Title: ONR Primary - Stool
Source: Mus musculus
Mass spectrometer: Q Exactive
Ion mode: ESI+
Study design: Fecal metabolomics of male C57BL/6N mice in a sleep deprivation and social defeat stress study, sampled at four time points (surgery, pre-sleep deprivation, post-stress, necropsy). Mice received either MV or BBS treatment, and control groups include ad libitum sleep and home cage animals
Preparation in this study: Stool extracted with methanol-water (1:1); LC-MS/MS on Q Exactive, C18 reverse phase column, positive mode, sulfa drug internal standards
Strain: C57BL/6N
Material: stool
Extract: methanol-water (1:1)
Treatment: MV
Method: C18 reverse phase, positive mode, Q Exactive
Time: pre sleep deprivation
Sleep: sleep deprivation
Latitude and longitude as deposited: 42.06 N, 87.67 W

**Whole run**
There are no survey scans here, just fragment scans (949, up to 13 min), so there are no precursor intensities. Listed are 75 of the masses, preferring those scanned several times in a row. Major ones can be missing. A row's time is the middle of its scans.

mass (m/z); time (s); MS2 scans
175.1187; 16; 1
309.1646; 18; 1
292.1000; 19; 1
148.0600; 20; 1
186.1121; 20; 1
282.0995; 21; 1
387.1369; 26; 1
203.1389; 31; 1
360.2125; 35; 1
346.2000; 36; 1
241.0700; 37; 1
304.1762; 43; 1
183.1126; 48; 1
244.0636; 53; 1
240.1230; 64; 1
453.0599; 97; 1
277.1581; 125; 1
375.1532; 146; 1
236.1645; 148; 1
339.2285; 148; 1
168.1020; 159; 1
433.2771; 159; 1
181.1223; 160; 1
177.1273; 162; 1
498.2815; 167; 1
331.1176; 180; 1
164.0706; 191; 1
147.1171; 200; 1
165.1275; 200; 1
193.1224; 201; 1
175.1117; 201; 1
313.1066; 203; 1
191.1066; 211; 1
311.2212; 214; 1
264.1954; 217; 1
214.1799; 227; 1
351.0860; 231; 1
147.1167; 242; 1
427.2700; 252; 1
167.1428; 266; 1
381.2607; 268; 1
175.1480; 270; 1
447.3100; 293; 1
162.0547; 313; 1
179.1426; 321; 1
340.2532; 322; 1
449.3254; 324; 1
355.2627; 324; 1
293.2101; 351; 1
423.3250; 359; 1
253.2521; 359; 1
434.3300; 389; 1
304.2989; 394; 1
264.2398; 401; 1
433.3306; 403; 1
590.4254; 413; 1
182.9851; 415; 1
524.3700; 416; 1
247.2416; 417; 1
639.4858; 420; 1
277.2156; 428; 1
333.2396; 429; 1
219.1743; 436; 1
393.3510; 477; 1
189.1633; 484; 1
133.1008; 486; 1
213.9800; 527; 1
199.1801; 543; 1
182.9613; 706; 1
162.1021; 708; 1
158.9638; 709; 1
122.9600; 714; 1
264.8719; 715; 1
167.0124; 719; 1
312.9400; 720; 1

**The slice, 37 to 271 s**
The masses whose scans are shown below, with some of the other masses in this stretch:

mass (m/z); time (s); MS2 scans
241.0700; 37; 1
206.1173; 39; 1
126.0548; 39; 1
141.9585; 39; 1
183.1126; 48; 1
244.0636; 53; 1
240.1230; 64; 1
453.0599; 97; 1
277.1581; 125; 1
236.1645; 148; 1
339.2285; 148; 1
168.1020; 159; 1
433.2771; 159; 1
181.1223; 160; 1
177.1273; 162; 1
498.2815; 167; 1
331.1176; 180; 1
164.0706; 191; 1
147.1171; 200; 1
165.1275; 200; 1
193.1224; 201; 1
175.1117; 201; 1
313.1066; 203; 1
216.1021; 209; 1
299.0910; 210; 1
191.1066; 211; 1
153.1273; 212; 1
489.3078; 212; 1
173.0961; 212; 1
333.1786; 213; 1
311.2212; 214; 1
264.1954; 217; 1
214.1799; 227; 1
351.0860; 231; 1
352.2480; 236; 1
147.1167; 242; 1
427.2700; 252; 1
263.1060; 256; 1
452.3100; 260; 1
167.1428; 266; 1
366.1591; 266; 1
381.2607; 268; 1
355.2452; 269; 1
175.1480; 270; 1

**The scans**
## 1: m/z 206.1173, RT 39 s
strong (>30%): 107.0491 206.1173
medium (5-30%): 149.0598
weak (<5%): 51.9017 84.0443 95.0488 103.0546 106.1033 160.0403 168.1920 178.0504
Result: Tentative composition C12H16NO2+. Confidence 0.73.
Peaks:
84.0443 C4H6NO+
95.0488 C6H7O+
103.0546 C8H7+
107.0491 C7H7O+
149.0598 C9H9O2+
206.1173 precursor

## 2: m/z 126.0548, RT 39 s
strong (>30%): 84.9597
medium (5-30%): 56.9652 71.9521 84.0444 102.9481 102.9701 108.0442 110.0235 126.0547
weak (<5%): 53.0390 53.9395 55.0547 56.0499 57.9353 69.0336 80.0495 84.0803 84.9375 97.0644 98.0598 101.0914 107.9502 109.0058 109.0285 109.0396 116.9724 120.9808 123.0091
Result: The ion is C6H8NO2+. A better scan would help confirm this. Some main peaks are unassigned, so the spectrum may be mixed.

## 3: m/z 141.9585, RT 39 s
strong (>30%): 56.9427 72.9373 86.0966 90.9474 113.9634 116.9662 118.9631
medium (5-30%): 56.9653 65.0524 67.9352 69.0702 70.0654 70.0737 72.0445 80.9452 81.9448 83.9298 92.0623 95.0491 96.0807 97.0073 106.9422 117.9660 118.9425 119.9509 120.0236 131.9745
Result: Likely iron adduct ion: FeC3H4NO2+. Confidence 0.97.

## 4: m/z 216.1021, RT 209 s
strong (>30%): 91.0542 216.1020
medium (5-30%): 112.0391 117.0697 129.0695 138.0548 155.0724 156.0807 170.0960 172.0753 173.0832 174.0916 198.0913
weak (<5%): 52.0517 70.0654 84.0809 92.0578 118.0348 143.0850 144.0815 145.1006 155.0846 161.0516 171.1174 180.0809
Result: The ion is C13H14NO2+. Confidence 0.99.
Peaks:
70.0654 C4H8N+
91.0542 C7H7+
112.0391 C5H6NO2+
117.0697 C9H9+
129.0695 C10H9+
138.0548 C7H8NO2+
143.0850 C11H11+
155.0724 C11H9N+•
156.0807 C11H10N+
170.0960 C12H12N+
172.0753 C11H10NO+
173.0832 C11H11NO+•
174.0916 C11H12NO+
180.0809 C13H10N+
198.0913 C13H12NO+
216.1020 precursor

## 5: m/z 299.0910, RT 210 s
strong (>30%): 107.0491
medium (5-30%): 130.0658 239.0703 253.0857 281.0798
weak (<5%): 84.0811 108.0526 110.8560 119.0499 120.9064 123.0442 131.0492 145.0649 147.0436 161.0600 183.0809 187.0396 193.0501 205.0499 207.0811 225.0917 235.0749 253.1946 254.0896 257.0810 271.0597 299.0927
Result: The ion is C17H15O5+. Confidence 1.00.
Peaks:
107.0491 C7H7O+
193.0501 C10H9O4+
239.0703 C15H11O3+
253.0857 C16H13O3+
281.0798 C17H13O4+
299.0927 precursor

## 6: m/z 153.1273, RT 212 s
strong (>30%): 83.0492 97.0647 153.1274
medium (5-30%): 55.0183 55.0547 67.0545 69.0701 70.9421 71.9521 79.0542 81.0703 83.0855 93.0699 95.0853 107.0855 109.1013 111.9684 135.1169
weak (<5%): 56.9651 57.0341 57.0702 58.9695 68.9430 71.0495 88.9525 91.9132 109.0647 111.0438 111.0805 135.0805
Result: The ion is C10H17O+. Confidence 1.00.
Peaks:
55.0183 C3H3O+
55.0547 C4H7+
67.0545 C5H7+
69.0701 C5H9+
79.0542 C6H7+
81.0703 C6H9+
83.0492 C5H7O+
83.0855 C6H11+
93.0699 C7H9+
95.0853 C7H11+
97.0647 C6H9O+
107.0855 C8H11+
109.1013 C8H13+
135.1169 C10H15+
153.1274 precursor

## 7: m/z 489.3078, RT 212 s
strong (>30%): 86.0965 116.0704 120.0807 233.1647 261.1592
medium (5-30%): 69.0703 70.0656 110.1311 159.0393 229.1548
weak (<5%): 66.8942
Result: The ion is C26H41N4O5+. Confidence 1.00. Class: Polypeptides.
Peaks:
69.0703 C5H9+
70.0656 C4H8N+
86.0965 C5H12N+
116.0704 C5H10NO2+
120.0807 C8H10N+
159.0393 C5H7N2O4+
229.1548 C11H21N2O3+
233.1647 C14H21N2O+
261.1592 C15H21N2O2+

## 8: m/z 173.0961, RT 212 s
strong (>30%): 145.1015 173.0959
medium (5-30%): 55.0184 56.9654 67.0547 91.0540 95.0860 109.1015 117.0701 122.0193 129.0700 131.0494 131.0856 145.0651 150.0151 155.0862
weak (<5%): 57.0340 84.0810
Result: The ion is best explained as C12H13O+.
Peaks:
55.0184 C3H3O+
57.0340 C3H5O+
67.0547 C5H7+
91.0540 C7H7+
117.0701 C9H9+
129.0700 C10H9+
131.0494 C9H7O+
131.0856 C10H11+
145.0651 C10H9O+
145.1015 C11H13+
155.0862 C12H11+
173.0959 precursor

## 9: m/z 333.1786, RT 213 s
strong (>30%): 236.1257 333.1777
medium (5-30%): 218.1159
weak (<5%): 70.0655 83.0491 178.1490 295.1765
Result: Ion C16H26N2NaO4+, likely [M+Na]+ of C16H26N2O4; structure open. Confidence 0.92.
Peaks:
70.0655 C4H8N+
218.1159 C11H17NNaO2+
236.1257 C11H19NNaO3+
333.1777 precursor

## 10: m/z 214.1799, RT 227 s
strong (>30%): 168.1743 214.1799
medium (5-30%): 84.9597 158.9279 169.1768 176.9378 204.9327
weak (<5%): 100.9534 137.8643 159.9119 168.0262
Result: Ion C12H24NO2+, likely [M+H]+ of C12H23NO2; structure open. Confidence 0.97. Class: Carboxylic acids and derivatives.
Peaks:
168.1743 C11H22N+
214.1799 precursor
Ranked candidates for C12H23NO2 [M+H]+:
CCCCCCNC1(C(=O)O)CCCC1: 21%
1-heptylpyrrolidine-2-carboxylic acid, CCCCCCCN1CCCC1C(=O)O: 8%
CCC=CCCCNC(C(=O)O)C(C)C: 4%
other: 67%

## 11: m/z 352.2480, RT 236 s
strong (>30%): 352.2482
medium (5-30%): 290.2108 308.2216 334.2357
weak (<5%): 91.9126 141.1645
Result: Tentative composition C20H34NO4+. Confidence 0.75.
Peaks:
141.1645 C10H21+
290.2108 C18H28NO2+
308.2216 C18H30NO3+
334.2357 C20H32NO3+
352.2482 precursor

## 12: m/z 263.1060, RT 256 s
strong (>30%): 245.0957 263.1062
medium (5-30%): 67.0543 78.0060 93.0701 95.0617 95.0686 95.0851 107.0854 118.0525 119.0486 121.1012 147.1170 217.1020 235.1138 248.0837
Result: The ion is C18H15O2+. Confidence 0.99.
Peaks:
67.0543 C5H7+
93.0701 C7H9+
119.0486 C8H7O+
217.1020 C17H13+
245.0957 C18H13O+
248.0837 C17H12O2+•
263.1062 precursor

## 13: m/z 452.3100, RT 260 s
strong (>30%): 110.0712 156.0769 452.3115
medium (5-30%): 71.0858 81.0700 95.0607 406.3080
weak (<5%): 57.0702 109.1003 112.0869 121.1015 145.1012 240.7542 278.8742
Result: Ion C24H42N3O5+, likely [M+H]+ of C24H41N3O5; structure open. Confidence 0.92. Class: Carboxylic acids and derivatives.
Peaks:
57.0702 C4H9+
71.0858 C5H11+
81.0700 C6H9+
95.0607 C5H7N2+
109.1003 C8H13+
110.0712 C5H8N3+
112.0869 C5H10N3+
121.1015 C9H13+
145.1012 C11H13+
156.0769 C6H10N3O2+
406.3080 C23H40N3O3+
452.3115 precursor
Ranked candidates for C24H41N3O5 [M+H]+:
O=C(O)CCCCCCCCCCCCCCCCC(=O)NC(Cc1cnc[nH]1)C(=O)O (in silico): 12%
O=C(CCCCCCCC1OC1CCCCCCCCO)NC(Cc1cnc[nH]1)C(=O)O (in silico): 4%
other: 84%

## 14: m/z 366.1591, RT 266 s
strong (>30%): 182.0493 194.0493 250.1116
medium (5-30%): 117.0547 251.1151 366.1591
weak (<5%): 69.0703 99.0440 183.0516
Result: Ion C16H24N5O3S+, likely [M+H]+ of C16H23N5O3S; structure open. Confidence 0.95.
Peaks:
117.0547 C5H9O3+
182.0493 C6H8N5S+
194.0493 C7H8N5S+
250.1116 C11H16N5S+
366.1591 precursor
Ranked candidates for C16H23N5O3S [M+H]+:
CSc1nc(NCC=C(C)C)c2ncn(C3CC(O)C(CO)O3)c2n1 (in silico): 19%
other: 81%

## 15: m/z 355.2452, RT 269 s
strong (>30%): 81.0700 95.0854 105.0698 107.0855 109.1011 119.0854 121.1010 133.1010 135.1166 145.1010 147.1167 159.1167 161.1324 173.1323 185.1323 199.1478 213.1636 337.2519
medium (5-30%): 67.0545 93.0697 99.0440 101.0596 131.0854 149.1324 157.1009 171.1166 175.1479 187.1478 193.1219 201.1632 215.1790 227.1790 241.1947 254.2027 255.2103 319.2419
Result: Tentative composition C20H35O5+. Another ion of the same compound would help confirm this. Confidence 0.62.
Peaks:
67.0545 C5H7+
81.0700 C6H9+
93.0697 C7H9+
95.0854 C7H11+
99.0440 C5H7O2+
101.0596 C5H9O2+
105.0698 C8H9+
107.0855 C8H11+
109.1011 C8H13+
119.0854 C9H11+
121.1010 C9H13+
131.0854 C10H11+
133.1010 C10H13+
135.1166 C10H15+
145.1010 C11H13+
147.1167 C11H15+
149.1324 C11H17+
157.1009 C12H13+
159.1167 C12H15+
161.1324 C12H17+
171.1166 C13H15+
173.1323 C13H17+
175.1479 C13H19+
185.1323 C14H17+
187.1478 C14H19+
193.1219 C12H17O2+
227.1790 C17H23+
241.1947 C18H25+
254.2027 C19H26+•
255.2103 C19H27+

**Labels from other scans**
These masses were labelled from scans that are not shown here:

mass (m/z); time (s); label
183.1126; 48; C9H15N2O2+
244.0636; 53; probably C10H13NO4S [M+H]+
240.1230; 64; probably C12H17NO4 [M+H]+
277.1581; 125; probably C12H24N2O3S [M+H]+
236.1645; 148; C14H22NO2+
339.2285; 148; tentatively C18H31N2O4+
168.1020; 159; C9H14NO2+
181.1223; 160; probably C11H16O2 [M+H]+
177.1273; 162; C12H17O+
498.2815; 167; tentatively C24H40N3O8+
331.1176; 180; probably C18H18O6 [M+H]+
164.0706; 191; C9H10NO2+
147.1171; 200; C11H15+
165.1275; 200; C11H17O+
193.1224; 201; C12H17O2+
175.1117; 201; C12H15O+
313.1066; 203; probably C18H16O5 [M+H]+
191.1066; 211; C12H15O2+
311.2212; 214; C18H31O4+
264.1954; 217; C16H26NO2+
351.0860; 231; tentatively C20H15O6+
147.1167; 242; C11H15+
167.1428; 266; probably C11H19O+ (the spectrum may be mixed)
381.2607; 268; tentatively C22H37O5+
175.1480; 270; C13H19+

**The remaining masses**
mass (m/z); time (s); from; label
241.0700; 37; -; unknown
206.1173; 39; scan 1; tentatively C12H16NO2+
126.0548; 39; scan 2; probably C6H8NO2+ (the spectrum may be mixed)
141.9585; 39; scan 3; probably an iron adduct ion
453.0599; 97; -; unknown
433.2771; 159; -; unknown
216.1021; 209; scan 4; C13H14NO2+
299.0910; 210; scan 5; C17H15O5+
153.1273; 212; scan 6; C10H17O+
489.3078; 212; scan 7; C26H41N4O5+
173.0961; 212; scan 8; C12H13O+
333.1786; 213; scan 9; probably C16H26N2O4 [M+Na]+
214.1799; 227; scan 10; probably C12H23NO2 [M+H]+
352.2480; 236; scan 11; tentatively C20H34NO4+
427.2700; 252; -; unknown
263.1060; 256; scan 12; C18H15O2+
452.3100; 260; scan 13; probably C24H41N3O5 [M+H]+
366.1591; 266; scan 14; probably C16H23N5O3S [M+H]+
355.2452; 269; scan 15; tentatively C20H35O5+